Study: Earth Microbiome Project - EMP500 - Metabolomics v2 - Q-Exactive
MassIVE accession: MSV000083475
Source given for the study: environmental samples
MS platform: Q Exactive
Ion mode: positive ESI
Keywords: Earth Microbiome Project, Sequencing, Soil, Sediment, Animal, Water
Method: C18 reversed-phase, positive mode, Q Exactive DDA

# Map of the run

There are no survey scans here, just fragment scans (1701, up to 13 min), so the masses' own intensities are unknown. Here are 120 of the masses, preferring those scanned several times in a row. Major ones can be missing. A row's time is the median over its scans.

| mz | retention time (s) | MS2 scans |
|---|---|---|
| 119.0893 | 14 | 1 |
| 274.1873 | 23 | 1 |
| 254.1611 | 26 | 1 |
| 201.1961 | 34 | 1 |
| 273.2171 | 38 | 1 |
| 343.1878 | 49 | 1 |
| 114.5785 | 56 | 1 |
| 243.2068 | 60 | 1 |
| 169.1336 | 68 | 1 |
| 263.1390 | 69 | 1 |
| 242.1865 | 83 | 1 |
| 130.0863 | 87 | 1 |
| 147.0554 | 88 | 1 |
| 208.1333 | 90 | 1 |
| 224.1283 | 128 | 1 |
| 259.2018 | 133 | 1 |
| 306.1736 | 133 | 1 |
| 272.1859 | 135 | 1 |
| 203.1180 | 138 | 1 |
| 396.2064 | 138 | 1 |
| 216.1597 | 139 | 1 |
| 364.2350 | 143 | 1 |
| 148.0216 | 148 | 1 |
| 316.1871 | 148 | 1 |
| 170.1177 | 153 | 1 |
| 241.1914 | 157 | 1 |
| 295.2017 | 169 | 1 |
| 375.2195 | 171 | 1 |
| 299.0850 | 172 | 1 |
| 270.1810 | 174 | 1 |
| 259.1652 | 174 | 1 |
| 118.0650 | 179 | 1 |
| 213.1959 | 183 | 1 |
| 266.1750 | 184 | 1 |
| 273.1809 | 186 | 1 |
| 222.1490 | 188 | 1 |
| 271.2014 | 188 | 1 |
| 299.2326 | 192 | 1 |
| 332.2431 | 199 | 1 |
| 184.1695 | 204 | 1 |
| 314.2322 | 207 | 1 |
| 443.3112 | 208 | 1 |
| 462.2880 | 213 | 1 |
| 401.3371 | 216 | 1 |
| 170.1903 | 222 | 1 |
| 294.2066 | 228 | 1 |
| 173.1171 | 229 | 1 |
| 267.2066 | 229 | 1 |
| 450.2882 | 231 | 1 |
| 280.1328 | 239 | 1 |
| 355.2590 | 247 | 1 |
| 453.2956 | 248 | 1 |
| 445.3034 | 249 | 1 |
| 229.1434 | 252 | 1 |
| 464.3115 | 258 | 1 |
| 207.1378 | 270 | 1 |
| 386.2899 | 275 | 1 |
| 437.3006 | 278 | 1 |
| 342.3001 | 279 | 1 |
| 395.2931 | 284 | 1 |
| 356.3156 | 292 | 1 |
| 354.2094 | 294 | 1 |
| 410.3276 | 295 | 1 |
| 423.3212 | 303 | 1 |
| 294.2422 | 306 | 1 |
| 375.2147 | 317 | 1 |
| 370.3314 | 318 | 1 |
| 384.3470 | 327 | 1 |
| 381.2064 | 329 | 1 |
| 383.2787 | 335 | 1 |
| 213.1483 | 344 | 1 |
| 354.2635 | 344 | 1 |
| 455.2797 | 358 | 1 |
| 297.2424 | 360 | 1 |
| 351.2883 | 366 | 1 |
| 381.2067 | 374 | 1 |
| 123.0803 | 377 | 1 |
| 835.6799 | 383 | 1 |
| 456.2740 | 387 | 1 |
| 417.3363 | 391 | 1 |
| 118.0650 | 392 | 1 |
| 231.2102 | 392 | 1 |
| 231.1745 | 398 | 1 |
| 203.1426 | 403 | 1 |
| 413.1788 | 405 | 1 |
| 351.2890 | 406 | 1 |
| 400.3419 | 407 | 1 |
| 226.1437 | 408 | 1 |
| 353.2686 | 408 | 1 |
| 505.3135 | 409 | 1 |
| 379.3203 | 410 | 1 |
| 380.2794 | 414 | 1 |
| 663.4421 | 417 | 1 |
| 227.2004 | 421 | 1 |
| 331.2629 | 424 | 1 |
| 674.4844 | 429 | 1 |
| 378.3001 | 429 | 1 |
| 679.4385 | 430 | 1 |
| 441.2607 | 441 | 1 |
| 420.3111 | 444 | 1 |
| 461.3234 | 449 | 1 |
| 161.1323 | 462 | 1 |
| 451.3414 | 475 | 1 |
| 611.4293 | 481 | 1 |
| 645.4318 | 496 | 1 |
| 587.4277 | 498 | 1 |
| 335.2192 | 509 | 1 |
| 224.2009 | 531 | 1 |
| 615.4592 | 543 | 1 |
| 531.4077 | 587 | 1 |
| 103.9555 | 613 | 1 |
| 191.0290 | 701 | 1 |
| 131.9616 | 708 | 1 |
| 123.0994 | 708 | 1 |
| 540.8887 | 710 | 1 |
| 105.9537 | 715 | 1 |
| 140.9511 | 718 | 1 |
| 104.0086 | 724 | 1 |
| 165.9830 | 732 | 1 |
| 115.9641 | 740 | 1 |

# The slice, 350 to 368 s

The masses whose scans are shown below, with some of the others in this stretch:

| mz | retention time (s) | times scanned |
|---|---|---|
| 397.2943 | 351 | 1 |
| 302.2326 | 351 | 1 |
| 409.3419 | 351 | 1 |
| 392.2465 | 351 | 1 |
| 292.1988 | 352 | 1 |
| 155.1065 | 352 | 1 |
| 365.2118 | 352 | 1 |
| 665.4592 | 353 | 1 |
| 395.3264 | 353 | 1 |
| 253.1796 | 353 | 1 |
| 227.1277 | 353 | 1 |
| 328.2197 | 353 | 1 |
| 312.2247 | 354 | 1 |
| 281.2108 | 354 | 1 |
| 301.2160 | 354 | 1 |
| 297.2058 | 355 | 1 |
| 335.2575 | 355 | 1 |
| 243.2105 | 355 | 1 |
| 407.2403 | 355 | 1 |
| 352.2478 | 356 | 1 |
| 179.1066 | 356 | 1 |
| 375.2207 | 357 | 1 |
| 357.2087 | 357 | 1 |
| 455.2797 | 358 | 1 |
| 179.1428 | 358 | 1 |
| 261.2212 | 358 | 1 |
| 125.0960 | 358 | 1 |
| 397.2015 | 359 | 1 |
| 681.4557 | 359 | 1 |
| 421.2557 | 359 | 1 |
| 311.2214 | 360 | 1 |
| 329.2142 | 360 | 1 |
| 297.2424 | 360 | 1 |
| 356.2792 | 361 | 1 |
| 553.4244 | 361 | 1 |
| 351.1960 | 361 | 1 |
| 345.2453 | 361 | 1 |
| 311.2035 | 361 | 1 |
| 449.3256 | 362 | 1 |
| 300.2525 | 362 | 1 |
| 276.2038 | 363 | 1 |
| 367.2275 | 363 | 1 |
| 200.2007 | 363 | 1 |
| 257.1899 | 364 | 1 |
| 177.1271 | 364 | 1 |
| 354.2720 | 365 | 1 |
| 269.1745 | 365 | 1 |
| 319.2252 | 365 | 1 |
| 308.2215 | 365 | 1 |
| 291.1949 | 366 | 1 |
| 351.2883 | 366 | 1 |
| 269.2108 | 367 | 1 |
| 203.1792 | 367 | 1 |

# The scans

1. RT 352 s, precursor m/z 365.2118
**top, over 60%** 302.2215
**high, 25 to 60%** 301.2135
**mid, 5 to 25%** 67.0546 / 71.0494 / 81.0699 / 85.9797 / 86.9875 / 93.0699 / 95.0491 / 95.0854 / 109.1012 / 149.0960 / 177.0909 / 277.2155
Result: By mass alone: 149.0960 C10H13O+, 109.1012 C8H13+, 95.0854 C7H11+, 95.0491 C6H7O+, 93.0699 C7H9+, 81.0699 C6H9+, 71.0494 C4H7O+, 67.0546 C5H7+. No confident formula. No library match.

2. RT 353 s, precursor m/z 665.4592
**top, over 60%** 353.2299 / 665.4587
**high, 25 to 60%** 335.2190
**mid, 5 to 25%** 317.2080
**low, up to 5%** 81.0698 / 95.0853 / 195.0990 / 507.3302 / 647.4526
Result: C36H66NaO9+; most likely C36H66O9 as [M+Na]+. No structure assigned.
Peak formulas, by exact mass: 81.0698 = C6H9+ | 317.2080 = C18H30NaO3+ | 335.2190 = C18H32NaO4+ | 353.2299 = C18H34NaO5+ | 665.4587 = C36H66NaO9+ (precursor)

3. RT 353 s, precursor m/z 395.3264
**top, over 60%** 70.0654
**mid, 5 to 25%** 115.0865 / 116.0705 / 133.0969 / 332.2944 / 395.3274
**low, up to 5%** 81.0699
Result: C23H43N2O3+; most likely C23H42N2O3 as [M+H]+. No structure assigned.
Peak formulas, by exact mass: 70.0654 = C4H8N+ | 115.0865 = C5H11N2O+ | 116.0705 = C5H10NO2+ | 133.0969 = C5H13N2O2+ | 332.2944 = C22H38NO+ (CH5NO2 lost) | 395.3274 = C23H43N2O3+ (precursor)

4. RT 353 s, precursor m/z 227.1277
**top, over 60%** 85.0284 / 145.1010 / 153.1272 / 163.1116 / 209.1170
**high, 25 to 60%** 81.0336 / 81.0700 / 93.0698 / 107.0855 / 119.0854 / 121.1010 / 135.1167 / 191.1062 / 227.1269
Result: C12H19O4+; most likely C12H18O4 as [M+H]+. No structure assigned.
Peak formulas, by exact mass: 81.0336 = C5H5O+ (C7H14O3 lost) | 81.0700 = C6H9+ (C6H10O4 lost) | 85.0284 = C4H5O2+ (C8H14O2 lost) | 93.0698 = C7H9+ (C5H10O4 lost) | 107.0855 = C8H11+ (C4H8O4 lost) | 119.0854 = C9H11+ (C3H8O4 lost) | 135.1167 = C10H15+ (C2H4O4 lost) | 145.1010 = C11H13+ | 153.1272 = C10H17O+ (C2H2O3 lost) | 163.1116 = C11H15O+ (CH2O2 + H2O lost) | 191.1062 = C12H15O2+ (2 H2O lost) | 209.1170 = C12H17O3+ (H2O lost) | 227.1269 = C12H19O4+ (precursor)

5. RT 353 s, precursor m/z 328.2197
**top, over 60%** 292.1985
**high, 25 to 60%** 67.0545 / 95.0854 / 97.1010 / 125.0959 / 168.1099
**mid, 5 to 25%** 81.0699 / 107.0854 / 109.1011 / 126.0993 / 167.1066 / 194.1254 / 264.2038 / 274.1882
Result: Mass differences fit 2 H2O to 292.1985, 3 H2O to 274.1882, CH2O2 + H2O to 264.2038. By mass alone: 125.0959 C8H13O+, 109.1011 C8H13+, 107.0854 C8H11+, 97.1010 C7H13+, 95.0854 C7H11+, 81.0699 C6H9+, 67.0545 C5H7+. No confident formula. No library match.

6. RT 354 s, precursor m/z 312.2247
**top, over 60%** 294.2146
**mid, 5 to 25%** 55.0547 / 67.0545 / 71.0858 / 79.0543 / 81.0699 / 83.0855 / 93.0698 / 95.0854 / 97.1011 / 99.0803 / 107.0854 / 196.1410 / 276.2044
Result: The ion is C18H31O4+. The selected precursor is its M+1 isotope peak.

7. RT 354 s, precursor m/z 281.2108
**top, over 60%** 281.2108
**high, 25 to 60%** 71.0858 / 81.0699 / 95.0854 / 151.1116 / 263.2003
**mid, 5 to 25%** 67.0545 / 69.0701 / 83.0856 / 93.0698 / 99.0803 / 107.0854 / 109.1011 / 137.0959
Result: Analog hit: FA 18:3;O | [M+H]+ | delta -14.0157 | -CH2. Likely C17H28O3, observed as [M+H]+. Suggests one CH2 fewer (demethylated form or lower homolog). Treat the relationship as a lead only.
Peak formulas, by exact mass: 67.0545 = C5H7+ | 69.0701 = C5H9+ | 71.0858 = C5H11+ | 81.0699 = C6H9+ | 83.0856 = C6H11+ (C11H18O3 lost) | 93.0698 = C7H9+ (C10H20O3 lost) | 95.0854 = C7H11+ (C10H18O3 lost) | 99.0803 = C6H11O+ (C11H18O2 lost) | 107.0854 = C8H11+ (C9H18O3 lost) | 109.1011 = C8H13+ (C9H16O3 lost) | 137.0959 = C9H13O+ (C8H16O2 lost) | 151.1116 = C10H15O+ (C7H14O2 lost) | 263.2003 = C17H27O2+ (H2O lost) | 281.2108 = C17H29O3+ (precursor)

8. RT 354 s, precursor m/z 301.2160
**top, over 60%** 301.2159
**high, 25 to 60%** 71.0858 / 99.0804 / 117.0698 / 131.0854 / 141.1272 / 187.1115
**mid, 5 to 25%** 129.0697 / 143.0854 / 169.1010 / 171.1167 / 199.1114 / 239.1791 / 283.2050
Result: The ion is C20H29O2+.
Peak formulas, by exact mass: 71.0858 = C5H11+ | 99.0804 = C6H11O+ | 117.0698 = C9H9+ (C11H20O2 lost) | 129.0697 = C10H9+ (C10H20O2 lost) | 131.0854 = C10H11+ (C10H18O2 lost) | 141.1272 = C9H17O+ (C11H12O lost) | 143.0854 = C11H11+ (C9H18O2 lost) | 169.1010 = C13H13+ (C7H16O2 lost) | 171.1167 = C13H15+ (C7H14O2 lost) | 187.1115 = C13H15O+ (C7H14O lost) | 199.1114 = C14H15O+ (C6H14O lost) | 239.1791 = C18H23+ (C2H6O2 lost) | 283.2050 = C20H27O+ (H2O lost) | 301.2159 = C20H29O2+ (precursor)

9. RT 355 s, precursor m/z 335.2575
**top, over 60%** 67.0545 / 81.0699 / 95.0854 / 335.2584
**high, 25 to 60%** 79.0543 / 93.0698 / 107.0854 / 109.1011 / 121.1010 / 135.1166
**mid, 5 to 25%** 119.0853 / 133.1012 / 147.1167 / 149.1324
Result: The ion is C21H35O3+.
Peak formulas, by exact mass: 67.0545 = C5H7+ | 79.0543 = C6H7+ | 81.0699 = C6H9+ | 93.0698 = C7H9+ | 95.0854 = C7H11+ | 107.0854 = C8H11+ | 109.1011 = C8H13+ | 119.0853 = C9H11+ | 133.1012 = C10H13+ | 135.1166 = C10H15+ | 147.1167 = C11H15+ (C10H20O3 lost) | 149.1324 = C11H17+ (C10H18O3 lost) | 335.2584 = C21H35O3+ (precursor)

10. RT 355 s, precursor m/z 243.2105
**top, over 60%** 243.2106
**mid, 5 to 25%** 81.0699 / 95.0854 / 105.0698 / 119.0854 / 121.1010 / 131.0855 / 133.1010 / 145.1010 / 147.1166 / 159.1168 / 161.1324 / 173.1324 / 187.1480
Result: The ion is C18H27+.
Peak formulas, by exact mass: 81.0699 = C6H9+ (C12H18 lost) | 95.0854 = C7H11+ (C11H16 lost) | 105.0698 = C8H9+ (C10H18 lost) | 119.0854 = C9H11+ (C9H16 lost) | 131.0855 = C10H11+ (C8H16 lost) | 133.1010 = C10H13+ (C8H14 lost) | 145.1010 = C11H13+ (C7H14 lost) | 147.1166 = C11H15+ (C7H12 lost) | 159.1168 = C12H15+ (C6H12 lost) | 161.1324 = C12H17+ (C6H10 lost) | 173.1324 = C13H17+ (C5H10 lost) | 187.1480 = C14H19+ (C4H8 lost) | 243.2106 = C18H27+ (precursor)

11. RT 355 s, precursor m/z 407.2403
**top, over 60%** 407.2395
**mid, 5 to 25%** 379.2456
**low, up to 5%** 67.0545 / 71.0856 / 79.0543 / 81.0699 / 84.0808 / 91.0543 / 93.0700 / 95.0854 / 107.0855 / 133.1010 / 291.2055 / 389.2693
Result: Mass differences fit CO to 379.2456. By mass alone: 133.1010 C10H13+, 107.0855 C8H11+, 95.0854 C7H11+, 93.0700 C7H9+, 91.0543 C7H7+, 84.0808 C5H10N+, 81.0699 C6H9+, 79.0543 C6H7+, 71.0856 C5H11+, 67.0545 C5H7+. No confident formula. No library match.

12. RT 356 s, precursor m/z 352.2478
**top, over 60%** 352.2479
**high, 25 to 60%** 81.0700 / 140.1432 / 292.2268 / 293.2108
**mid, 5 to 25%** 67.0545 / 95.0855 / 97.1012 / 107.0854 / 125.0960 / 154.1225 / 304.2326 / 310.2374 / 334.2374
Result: The ion is C20H34NO4+.
Peak formulas, by exact mass: 67.0545 = C5H7+ | 81.0700 = C6H9+ | 95.0855 = C7H11+ | 97.1012 = C7H13+ | 107.0854 = C8H11+ | 125.0960 = C8H13O+ | 140.1432 = C9H18N+ | 154.1225 = C9H16NO+ (C11H18O3 lost) | 292.2268 = C18H30NO2+ (C2H4O2 lost) | 293.2108 = C18H29O3+ (C2H5NO lost) | 310.2374 = C18H32NO3+ (C2H2O lost) | 334.2374 = C20H32NO3+ (H2O lost) | 352.2479 = C20H34NO4+ (precursor)

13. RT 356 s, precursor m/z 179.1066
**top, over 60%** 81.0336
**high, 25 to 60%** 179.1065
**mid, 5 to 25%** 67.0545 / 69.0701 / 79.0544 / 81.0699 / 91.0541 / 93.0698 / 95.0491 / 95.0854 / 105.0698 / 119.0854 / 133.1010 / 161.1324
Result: The ion is C11H15O2+.
Peak formulas, by exact mass: 67.0545 = C5H7+ (C6H8O2 lost) | 69.0701 = C5H9+ (C6H6O2 lost) | 79.0544 = C6H7+ (C5H8O2 lost) | 81.0336 = C5H5O+ (C6H10O lost) | 81.0699 = C6H9+ (C5H6O2 lost) | 91.0541 = C7H7+ (C4H8O2 lost) | 93.0698 = C7H9+ (C4H6O2 lost) | 95.0491 = C6H7O+ (C5H8O lost) | 95.0854 = C7H11+ (C4H4O2 lost) | 105.0698 = C8H9+ (C3H6O2 lost) | 119.0854 = C9H11+ (C2H4O2 lost) | 133.1010 = C10H13+ (CH2O2 lost) | 179.1065 = C11H15O2+ (precursor)

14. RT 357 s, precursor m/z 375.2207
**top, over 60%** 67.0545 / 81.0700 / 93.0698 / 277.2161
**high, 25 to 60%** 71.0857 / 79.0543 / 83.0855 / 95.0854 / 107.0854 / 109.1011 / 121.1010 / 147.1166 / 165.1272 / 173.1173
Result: C19H35O5S+; most likely C19H34O5S as [M+H]+. No structure assigned. Another ion of the same compound would help confirm this.
Peak formulas, by exact mass: 67.0545 = C5H7+ | 71.0857 = C5H11+ | 79.0543 = C6H7+ | 81.0700 = C6H9+ | 83.0855 = C6H11+ | 93.0698 = C7H9+ | 95.0854 = C7H11+ | 107.0854 = C8H11+ | 109.1011 = C8H13+ | 147.1166 = C11H15+ | 165.1272 = C11H17O+ | 173.1173 = C9H17O3+ | 277.2161 = C18H29O2+

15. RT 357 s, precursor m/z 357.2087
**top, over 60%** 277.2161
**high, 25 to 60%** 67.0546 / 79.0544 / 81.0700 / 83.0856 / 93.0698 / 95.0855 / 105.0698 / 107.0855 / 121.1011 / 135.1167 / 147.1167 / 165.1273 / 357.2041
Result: Elutes with scan 14, and the two masses fit one molecule, C19H34O5S, as [M+H]+ there and [M+H-H2O]+ here. Without that clue: Ranked ion formulas (unconfirmed): C19H33O4S+, score 0.80. Under C19H33O4S+: fragment formulas: 277.2161 C18H29O2+, 165.1273 C11H17O+, 147.1167 C11H15+, 135.1167 C10H15+, 107.0855 C8H11+, 105.0698 C8H9+, 95.0855 C7H11+, 93.0698 C7H9+, 83.0856 C6H11+, 81.0700 C6H9+, 79.0544 C6H7+, 67.0546 C5H7+. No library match.

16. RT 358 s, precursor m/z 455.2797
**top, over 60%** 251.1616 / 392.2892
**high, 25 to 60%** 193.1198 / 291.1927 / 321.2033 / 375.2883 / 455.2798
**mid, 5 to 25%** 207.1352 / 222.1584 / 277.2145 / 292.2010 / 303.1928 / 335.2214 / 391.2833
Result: No confident formula. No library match.

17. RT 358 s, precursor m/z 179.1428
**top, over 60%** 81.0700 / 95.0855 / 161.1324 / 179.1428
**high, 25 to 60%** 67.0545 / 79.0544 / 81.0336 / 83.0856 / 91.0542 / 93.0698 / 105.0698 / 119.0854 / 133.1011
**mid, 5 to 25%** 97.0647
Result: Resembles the [M+H-2H2O]+ spectrum of 12-Hydroxy lauric acid (O=C(O)CCCCCCCCCCCO, m/z 181.1587); the precursor differs by -H2. That gives C12H19O+. The link is tentative.
Peak formulas, by exact mass: 67.0545 = C5H7+ (C7H12O lost) | 79.0544 = C6H7+ (C6H12O lost) | 81.0336 = C5H5O+ (C7H14 lost) | 81.0700 = C6H9+ (C6H10O lost) | 83.0856 = C6H11+ (C6H8O lost) | 91.0542 = C7H7+ (C5H12O lost) | 93.0698 = C7H9+ (C5H10O lost) | 95.0855 = C7H11+ (C5H8O lost) | 97.0647 = C6H9O+ (C6H10 lost) | 105.0698 = C8H9+ (C4H10O lost) | 119.0854 = C9H11+ (C3H8O lost) | 133.1011 = C10H13+ (C2H6O lost) | 161.1324 = C12H17+ (H2O lost) | 179.1428 = C12H19O+ (precursor)

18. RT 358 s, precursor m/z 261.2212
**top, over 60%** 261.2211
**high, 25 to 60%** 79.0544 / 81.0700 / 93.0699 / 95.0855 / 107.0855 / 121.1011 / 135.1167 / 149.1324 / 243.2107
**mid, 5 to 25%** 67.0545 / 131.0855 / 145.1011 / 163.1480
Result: The ion is C18H29O+. Class: Fatty Acyls.
Peak formulas, by exact mass: 67.0545 = C5H7+ (C13H22O lost) | 79.0544 = C6H7+ (C12H22O lost) | 81.0700 = C6H9+ (C12H20O lost) | 93.0699 = C7H9+ (C11H20O lost) | 95.0855 = C7H11+ (C11H18O lost) | 107.0855 = C8H11+ (C10H18O lost) | 131.0855 = C10H11+ (C8H18O lost) | 135.1167 = C10H15+ (C8H14O lost) | 145.1011 = C11H13+ (C7H16O lost) | 149.1324 = C11H17+ (C7H12O lost) | 163.1480 = C12H19+ (C6H10O lost) | 243.2107 = C18H27+ (H2O lost) | 261.2211 = C18H29O+ (precursor)

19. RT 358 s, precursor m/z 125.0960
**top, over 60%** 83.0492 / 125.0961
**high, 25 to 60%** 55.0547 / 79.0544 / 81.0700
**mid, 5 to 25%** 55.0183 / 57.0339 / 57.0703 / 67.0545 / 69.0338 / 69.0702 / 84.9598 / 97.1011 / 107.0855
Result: The ion is C8H13O+. May be an in-source fragment.
Peak formulas, by exact mass: 55.0183 = C3H3O+ (C5H10 lost) | 55.0547 = C4H7+ (C4H6O lost) | 57.0339 = C3H5O+ (C5H8 lost) | 57.0703 = C4H9+ (C4H4O lost) | 67.0545 = C5H7+ (C3H6O lost) | 69.0338 = C4H5O+ (C4H8 lost) | 69.0702 = C5H9+ (C3H4O lost) | 79.0544 = C6H7+ (C2H6O lost) | 81.0700 = C6H9+ (C2H4O lost) | 83.0492 = C5H7O+ (C3H6 lost) | 97.1011 = C7H13+ (CO lost) | 107.0855 = C8H11+ (H2O lost) | 125.0961 = C8H13O+ (precursor)

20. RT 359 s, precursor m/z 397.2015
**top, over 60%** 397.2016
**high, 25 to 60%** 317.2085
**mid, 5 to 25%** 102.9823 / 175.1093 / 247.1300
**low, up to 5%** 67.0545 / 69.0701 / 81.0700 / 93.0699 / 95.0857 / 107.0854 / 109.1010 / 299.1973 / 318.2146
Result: Appears at about the same time as scan 14, and the two masses fit one molecule, C19H34O5S, as [M+H]+ there and [M+Na]+ here. That would make the ion C19H34NaO5S+.
Peak formulas, by exact mass: 67.0545 = C5H7+ | 69.0701 = C5H9+ | 81.0700 = C6H9+ | 93.0699 = C7H9+ | 95.0857 = C7H11+ | 102.9823 = CH4NaO2S+ | 107.0854 = C8H11+ | 109.1010 = C8H13+ | 175.1093 = C10H16NaO+ | 247.1300 = C13H20NaO3+ (C6H14O2S lost) | 317.2085 = C18H30NaO3+ (CH4O2S lost) | 397.2016 = C19H34NaO5S+ (precursor)

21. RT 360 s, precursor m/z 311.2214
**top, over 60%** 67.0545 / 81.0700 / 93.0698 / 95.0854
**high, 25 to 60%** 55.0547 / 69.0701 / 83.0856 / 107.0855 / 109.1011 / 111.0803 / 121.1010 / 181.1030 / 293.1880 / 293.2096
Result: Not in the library, but it fragments like FA 18:3;O offset by +15.9949 = +O. Ion C18H31O4+, neutral C18H30O4. The formula is firmer than the structure.
Peak formulas, by exact mass: 55.0547 = C4H7+ | 67.0545 = C5H7+ | 69.0701 = C5H9+ | 81.0700 = C6H9+ | 83.0856 = C6H11+ | 93.0698 = C7H9+ | 95.0854 = C7H11+ | 107.0855 = C8H11+ | 109.1011 = C8H13+ | 111.0803 = C7H11O+

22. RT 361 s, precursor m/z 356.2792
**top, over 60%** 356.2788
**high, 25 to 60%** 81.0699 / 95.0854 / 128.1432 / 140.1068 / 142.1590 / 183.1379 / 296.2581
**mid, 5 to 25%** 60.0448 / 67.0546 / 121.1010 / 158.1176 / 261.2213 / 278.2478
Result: C20H38NO4+; most likely C20H37NO4 as [M+H]+. No structure assigned.
Peak formulas, by exact mass: 60.0448 = C2H6NO+ | 67.0546 = C5H7+ | 81.0699 = C6H9+ | 95.0854 = C7H11+ | 128.1432 = C8H18N+ | 140.1068 = C8H14NO+ | 142.1590 = C9H20N+ | 158.1176 = C8H16NO2+ (C12H22O2 lost) | 183.1379 = C11H19O2+ (C9H19NO2 lost) | 261.2213 = C18H29O+ | 278.2478 = C18H32NO+ (C2H6O3 lost) | 296.2581 = C18H34NO2+ (C2H4O2 lost) | 356.2788 = C20H38NO4+ (precursor)

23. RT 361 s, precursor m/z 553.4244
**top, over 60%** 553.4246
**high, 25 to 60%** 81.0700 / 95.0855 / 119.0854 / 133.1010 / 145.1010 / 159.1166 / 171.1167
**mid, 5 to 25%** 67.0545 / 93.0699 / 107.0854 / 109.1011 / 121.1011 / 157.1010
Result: Tentative composition C36H57O4+.
Peak formulas, by exact mass: 67.0545 = C5H7+ | 81.0700 = C6H9+ | 93.0699 = C7H9+ | 95.0855 = C7H11+ | 107.0854 = C8H11+ | 109.1011 = C8H13+ | 119.0854 = C9H11+ | 133.1010 = C10H13+ | 145.1010 = C11H13+ | 157.1010 = C12H13+ | 159.1166 = C12H15+ | 171.1167 = C13H15+ | 553.4246 = C36H57O4+ (precursor)

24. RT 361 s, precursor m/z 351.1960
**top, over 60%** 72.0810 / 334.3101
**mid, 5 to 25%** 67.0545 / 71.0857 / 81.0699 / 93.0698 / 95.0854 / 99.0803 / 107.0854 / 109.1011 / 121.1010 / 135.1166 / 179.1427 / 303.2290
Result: By mass alone: 135.1166 C10H15+, 109.1011 C8H13+, 107.0854 C8H11+, 99.0803 C6H11O+, 95.0854 C7H11+, 93.0698 C7H9+, 81.0699 C6H9+, 72.0810 C4H10N+, 71.0857 C5H11+, 67.0545 C5H7+. No confident formula. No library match.

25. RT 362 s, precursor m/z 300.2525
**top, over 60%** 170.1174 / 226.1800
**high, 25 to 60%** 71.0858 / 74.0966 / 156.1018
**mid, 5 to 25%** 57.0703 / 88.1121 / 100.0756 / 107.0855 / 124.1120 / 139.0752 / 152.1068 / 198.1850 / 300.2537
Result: C17H34NO3+; most likely C17H33NO3 as [M+H]+. No structure assigned.
Ranked candidates for C17H33NO3 [M+H]+: 24% 9-(octylamino)-9-oxononanoic acid, CCCCCCCCNC(=O)CCCCCCCC(=O)O | 76% none of these
Peak formulas, by exact mass: 57.0703 = C4H9+ | 71.0858 = C5H11+ | 74.0966 = C4H12N+ | 88.1121 = C5H14N+ | 100.0756 = C5H10NO+ | 107.0855 = C8H11+ | 124.1120 = C8H14N+ (C9H20O3 lost) | 139.0752 = C8H11O2+ | 152.1068 = C9H14NO+ | 156.1018 = C8H14NO2+ (C9H20O lost) | 170.1174 = C9H16NO2+ (C8H18O lost) | 198.1850 = C12H24NO+ (C5H10O2 lost) | 226.1800 = C13H24NO2+ (C4H10O lost) | 300.2537 = C17H34NO3+ (precursor)

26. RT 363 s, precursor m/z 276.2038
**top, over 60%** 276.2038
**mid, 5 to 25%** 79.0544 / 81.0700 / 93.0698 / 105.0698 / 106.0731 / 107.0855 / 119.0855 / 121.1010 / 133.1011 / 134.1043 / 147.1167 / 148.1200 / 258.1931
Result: The ion is C18H27O2+. The selected precursor is its M+1 isotope peak.

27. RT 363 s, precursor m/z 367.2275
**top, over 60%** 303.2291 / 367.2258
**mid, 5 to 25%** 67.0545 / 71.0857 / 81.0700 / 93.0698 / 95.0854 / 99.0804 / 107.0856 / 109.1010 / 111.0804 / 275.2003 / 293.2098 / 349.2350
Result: By mass alone: 111.0804 C7H11O+, 109.1010 C8H13+, 107.0856 C8H11+, 99.0804 C6H11O+, 95.0854 C7H11+, 93.0698 C7H9+, 81.0700 C6H9+, 71.0857 C5H11+, 67.0545 C5H7+. No confident formula. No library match.

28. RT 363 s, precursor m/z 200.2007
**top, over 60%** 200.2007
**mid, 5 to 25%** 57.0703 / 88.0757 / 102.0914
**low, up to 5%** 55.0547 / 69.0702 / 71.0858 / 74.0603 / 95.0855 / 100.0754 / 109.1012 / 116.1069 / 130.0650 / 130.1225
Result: Likely Dodecanamide, CCCCCCCCCCCC(N)=O or a close isomer (C12H25NO, [M+H]+).
Peak formulas, by exact mass: 55.0547 = C4H7+ (C8H19NO lost) | 57.0703 = C4H9+ (C8H17NO lost) | 69.0702 = C5H9+ (C7H17NO lost) | 71.0858 = C5H11+ (C7H15NO lost) | 74.0603 = C3H8NO+ (C9H18 lost) | 88.0757 = C4H10NO+ (C8H16 lost) | 95.0855 = C7H11+ | 100.0754 = C5H10NO+ (C7H16 lost) | 102.0914 = C5H12NO+ (C7H14 lost) | 109.1012 = C8H13+ | 116.1069 = C6H14NO+ (C6H12 lost) | 130.1225 = C7H16NO+ (C5H10 lost) | 200.2007 = C12H26NO+ (precursor)

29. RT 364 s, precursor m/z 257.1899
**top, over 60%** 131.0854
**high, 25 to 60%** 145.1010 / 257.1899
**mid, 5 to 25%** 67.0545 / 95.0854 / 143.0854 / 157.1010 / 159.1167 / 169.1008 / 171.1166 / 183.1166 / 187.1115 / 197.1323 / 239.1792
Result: The ion is C18H25O+.
Peak formulas, by exact mass: 67.0545 = C5H7+ (C13H18O lost) | 95.0854 = C7H11+ (C11H14O lost) | 131.0854 = C10H11+ (C8H14O lost) | 143.0854 = C11H11+ (C7H14O lost) | 145.1010 = C11H13+ (C7H12O lost) | 157.1010 = C12H13+ (C6H12O lost) | 159.1167 = C12H15+ (C6H10O lost) | 169.1008 = C13H13+ (C5H12O lost) | 171.1166 = C13H15+ (C5H10O lost) | 183.1166 = C14H15+ (C4H10O lost) | 187.1115 = C13H15O+ (C5H10 lost) | 197.1323 = C15H17+ (C3H8O lost) | 239.1792 = C18H23+ (H2O lost) | 257.1899 = C18H25O+ (precursor)

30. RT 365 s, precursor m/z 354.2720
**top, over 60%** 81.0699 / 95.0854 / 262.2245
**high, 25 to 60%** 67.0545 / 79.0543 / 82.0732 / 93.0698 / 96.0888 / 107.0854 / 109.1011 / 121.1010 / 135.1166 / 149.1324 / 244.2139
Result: C21H37O4+; most likely C21H36O4 as [M+H]+. No structure assigned. The selected precursor is its M+1 isotope peak.

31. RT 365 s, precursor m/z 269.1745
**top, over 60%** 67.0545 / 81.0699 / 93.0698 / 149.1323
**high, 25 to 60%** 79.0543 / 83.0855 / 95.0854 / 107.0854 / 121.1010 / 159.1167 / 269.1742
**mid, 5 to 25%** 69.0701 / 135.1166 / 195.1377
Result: The ion is C15H25O4+.
Peak formulas, by exact mass: 67.0545 = C5H7+ | 69.0701 = C5H9+ | 79.0543 = C6H7+ (C9H18O4 lost) | 81.0699 = C6H9+ (C9H16O4 lost) | 83.0855 = C6H11+ (C9H14O4 lost) | 93.0698 = C7H9+ (C8H16O4 lost) | 95.0854 = C7H11+ (C8H14O4 lost) | 107.0854 = C8H11+ (C7H14O4 lost) | 135.1166 = C10H15+ (C5H10O4 lost) | 149.1323 = C11H17+ (C4H8O4 lost) | 159.1167 = C12H15+ | 195.1377 = C12H19O2+ (C3H6O2 lost) | 269.1742 = C15H25O4+ (precursor)

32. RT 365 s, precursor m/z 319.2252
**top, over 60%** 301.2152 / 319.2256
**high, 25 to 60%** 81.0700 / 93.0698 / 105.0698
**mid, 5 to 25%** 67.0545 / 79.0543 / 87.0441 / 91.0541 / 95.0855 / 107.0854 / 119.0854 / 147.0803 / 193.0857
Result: Tentative composition C18H32NaO3+. Another ion of the same compound would help confirm this.
Peak formulas, by exact mass: 67.0545 = C5H7+ | 79.0543 = C6H7+ | 81.0700 = C6H9+ | 87.0441 = C4H7O2+ | 91.0541 = C7H7+ | 93.0698 = C7H9+ | 95.0855 = C7H11+ | 105.0698 = C8H9+ | 107.0854 = C8H11+ | 119.0854 = C9H11+ | 147.0803 = C10H11O+ | 319.2256 = C18H32NaO3+ (precursor)

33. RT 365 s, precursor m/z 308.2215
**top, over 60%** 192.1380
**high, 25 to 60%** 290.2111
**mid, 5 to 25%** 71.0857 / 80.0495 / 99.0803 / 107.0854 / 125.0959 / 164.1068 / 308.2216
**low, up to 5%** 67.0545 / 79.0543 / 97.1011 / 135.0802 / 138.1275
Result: C18H30NO3+; most likely C18H29NO3 as [M+H]+. No structure assigned.
Peak formulas, by exact mass: 71.0857 = C5H11+ | 80.0495 = C5H6N+ | 97.1011 = C7H13+ | 99.0803 = C6H11O+ | 107.0854 = C8H11+ | 125.0959 = C8H13O+ (C10H17NO2 lost) | 164.1068 = C10H14NO+ (C8H16O2 lost) | 192.1380 = C12H18NO+ (C6H12O2 lost) | 290.2111 = C18H28NO2+ (H2O lost) | 308.2216 = C18H30NO3+ (precursor)

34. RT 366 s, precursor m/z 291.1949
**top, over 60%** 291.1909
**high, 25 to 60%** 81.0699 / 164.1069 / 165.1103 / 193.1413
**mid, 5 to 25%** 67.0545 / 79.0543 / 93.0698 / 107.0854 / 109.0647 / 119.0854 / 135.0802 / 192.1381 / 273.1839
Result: Mass differences fit H2O to 273.1839. By mass alone: 135.0802 C9H11O+, 119.0854 C9H11+, 109.0647 C7H9O+, 107.0854 C8H11+, 93.0698 C7H9+, 81.0699 C6H9+, 79.0543 C6H7+, 67.0545 C5H7+. No confident formula. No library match.

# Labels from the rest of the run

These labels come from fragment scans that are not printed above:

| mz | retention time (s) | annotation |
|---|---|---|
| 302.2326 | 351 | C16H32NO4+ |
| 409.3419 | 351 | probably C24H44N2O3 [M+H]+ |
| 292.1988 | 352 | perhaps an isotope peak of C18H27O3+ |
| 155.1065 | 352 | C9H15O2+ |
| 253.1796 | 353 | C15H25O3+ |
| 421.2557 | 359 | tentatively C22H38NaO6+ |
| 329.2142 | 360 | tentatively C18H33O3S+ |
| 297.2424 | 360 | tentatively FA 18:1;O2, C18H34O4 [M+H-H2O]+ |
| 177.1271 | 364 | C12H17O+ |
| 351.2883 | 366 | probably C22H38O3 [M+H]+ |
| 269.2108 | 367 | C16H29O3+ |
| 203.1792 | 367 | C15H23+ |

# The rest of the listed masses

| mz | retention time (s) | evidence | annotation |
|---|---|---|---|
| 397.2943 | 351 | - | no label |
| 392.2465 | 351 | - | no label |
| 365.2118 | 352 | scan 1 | no label |
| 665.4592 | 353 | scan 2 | probably C36H66O9 [M+Na]+ |
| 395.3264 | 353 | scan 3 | probably C23H42N2O3 [M+H]+ |
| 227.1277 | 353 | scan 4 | probably C12H18O4 [M+H]+ |
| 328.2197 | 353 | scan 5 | no label |
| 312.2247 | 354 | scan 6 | perhaps an isotope peak of C18H31O4+ |
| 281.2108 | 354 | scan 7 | probably C17H28O3 [M+H]+ |
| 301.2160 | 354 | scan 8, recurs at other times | C20H29O2+ (perhaps background, or a peak's tail) |
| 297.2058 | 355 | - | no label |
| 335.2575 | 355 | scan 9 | C21H35O3+ |
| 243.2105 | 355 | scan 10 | C18H27+ |
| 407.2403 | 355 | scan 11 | no label |
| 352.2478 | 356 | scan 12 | C20H34NO4+ |
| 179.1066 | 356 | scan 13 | C11H15O2+ |
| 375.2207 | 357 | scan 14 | probably C19H34O5S [M+H]+ |
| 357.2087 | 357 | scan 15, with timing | probably [M+H-H2O]+ of the molecule that gives 375.2207 (C19H34O5S) |
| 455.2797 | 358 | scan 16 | no label |
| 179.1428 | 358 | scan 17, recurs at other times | C12H19O+ (perhaps background, or a peak's tail) |
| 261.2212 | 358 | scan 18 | C18H29O+ |
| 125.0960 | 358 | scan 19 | C8H13O+ |
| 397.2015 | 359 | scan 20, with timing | probably [M+Na]+ of the molecule that gives 375.2207 (C19H34O5S) |
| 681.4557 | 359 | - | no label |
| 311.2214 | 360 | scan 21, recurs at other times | C18H31O4+ (perhaps background, or a peak's tail) |
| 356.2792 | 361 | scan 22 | probably C20H37NO4 [M+H]+ |
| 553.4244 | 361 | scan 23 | tentatively C36H57O4+ |
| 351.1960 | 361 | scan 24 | no label |
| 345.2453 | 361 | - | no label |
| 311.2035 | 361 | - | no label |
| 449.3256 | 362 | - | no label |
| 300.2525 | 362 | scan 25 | probably C17H33NO3 [M+H]+ |
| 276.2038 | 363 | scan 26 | perhaps an isotope peak of C18H27O2+ |
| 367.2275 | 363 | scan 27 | no label |
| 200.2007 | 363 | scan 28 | likely Dodecanamide or an isomer, C12H25NO [M+H]+, usually a lab contaminant |
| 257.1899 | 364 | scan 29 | C18H25O+ |
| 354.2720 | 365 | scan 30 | perhaps an isotope peak of C21H37O4+ |
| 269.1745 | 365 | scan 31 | C15H25O4+ |
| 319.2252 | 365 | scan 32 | tentatively C18H32NaO3+ |
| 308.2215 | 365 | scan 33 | probably C18H29NO3 [M+H]+ |
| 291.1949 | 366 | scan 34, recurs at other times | no label (perhaps background, or a peak's tail) |

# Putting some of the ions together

- At 357 s, 3 masses probably come from one molecule, C19H34O5S: 375.2207 [M+H]+, 397.2015 [M+Na]+ and 357.2087 [M+H-H2O]+.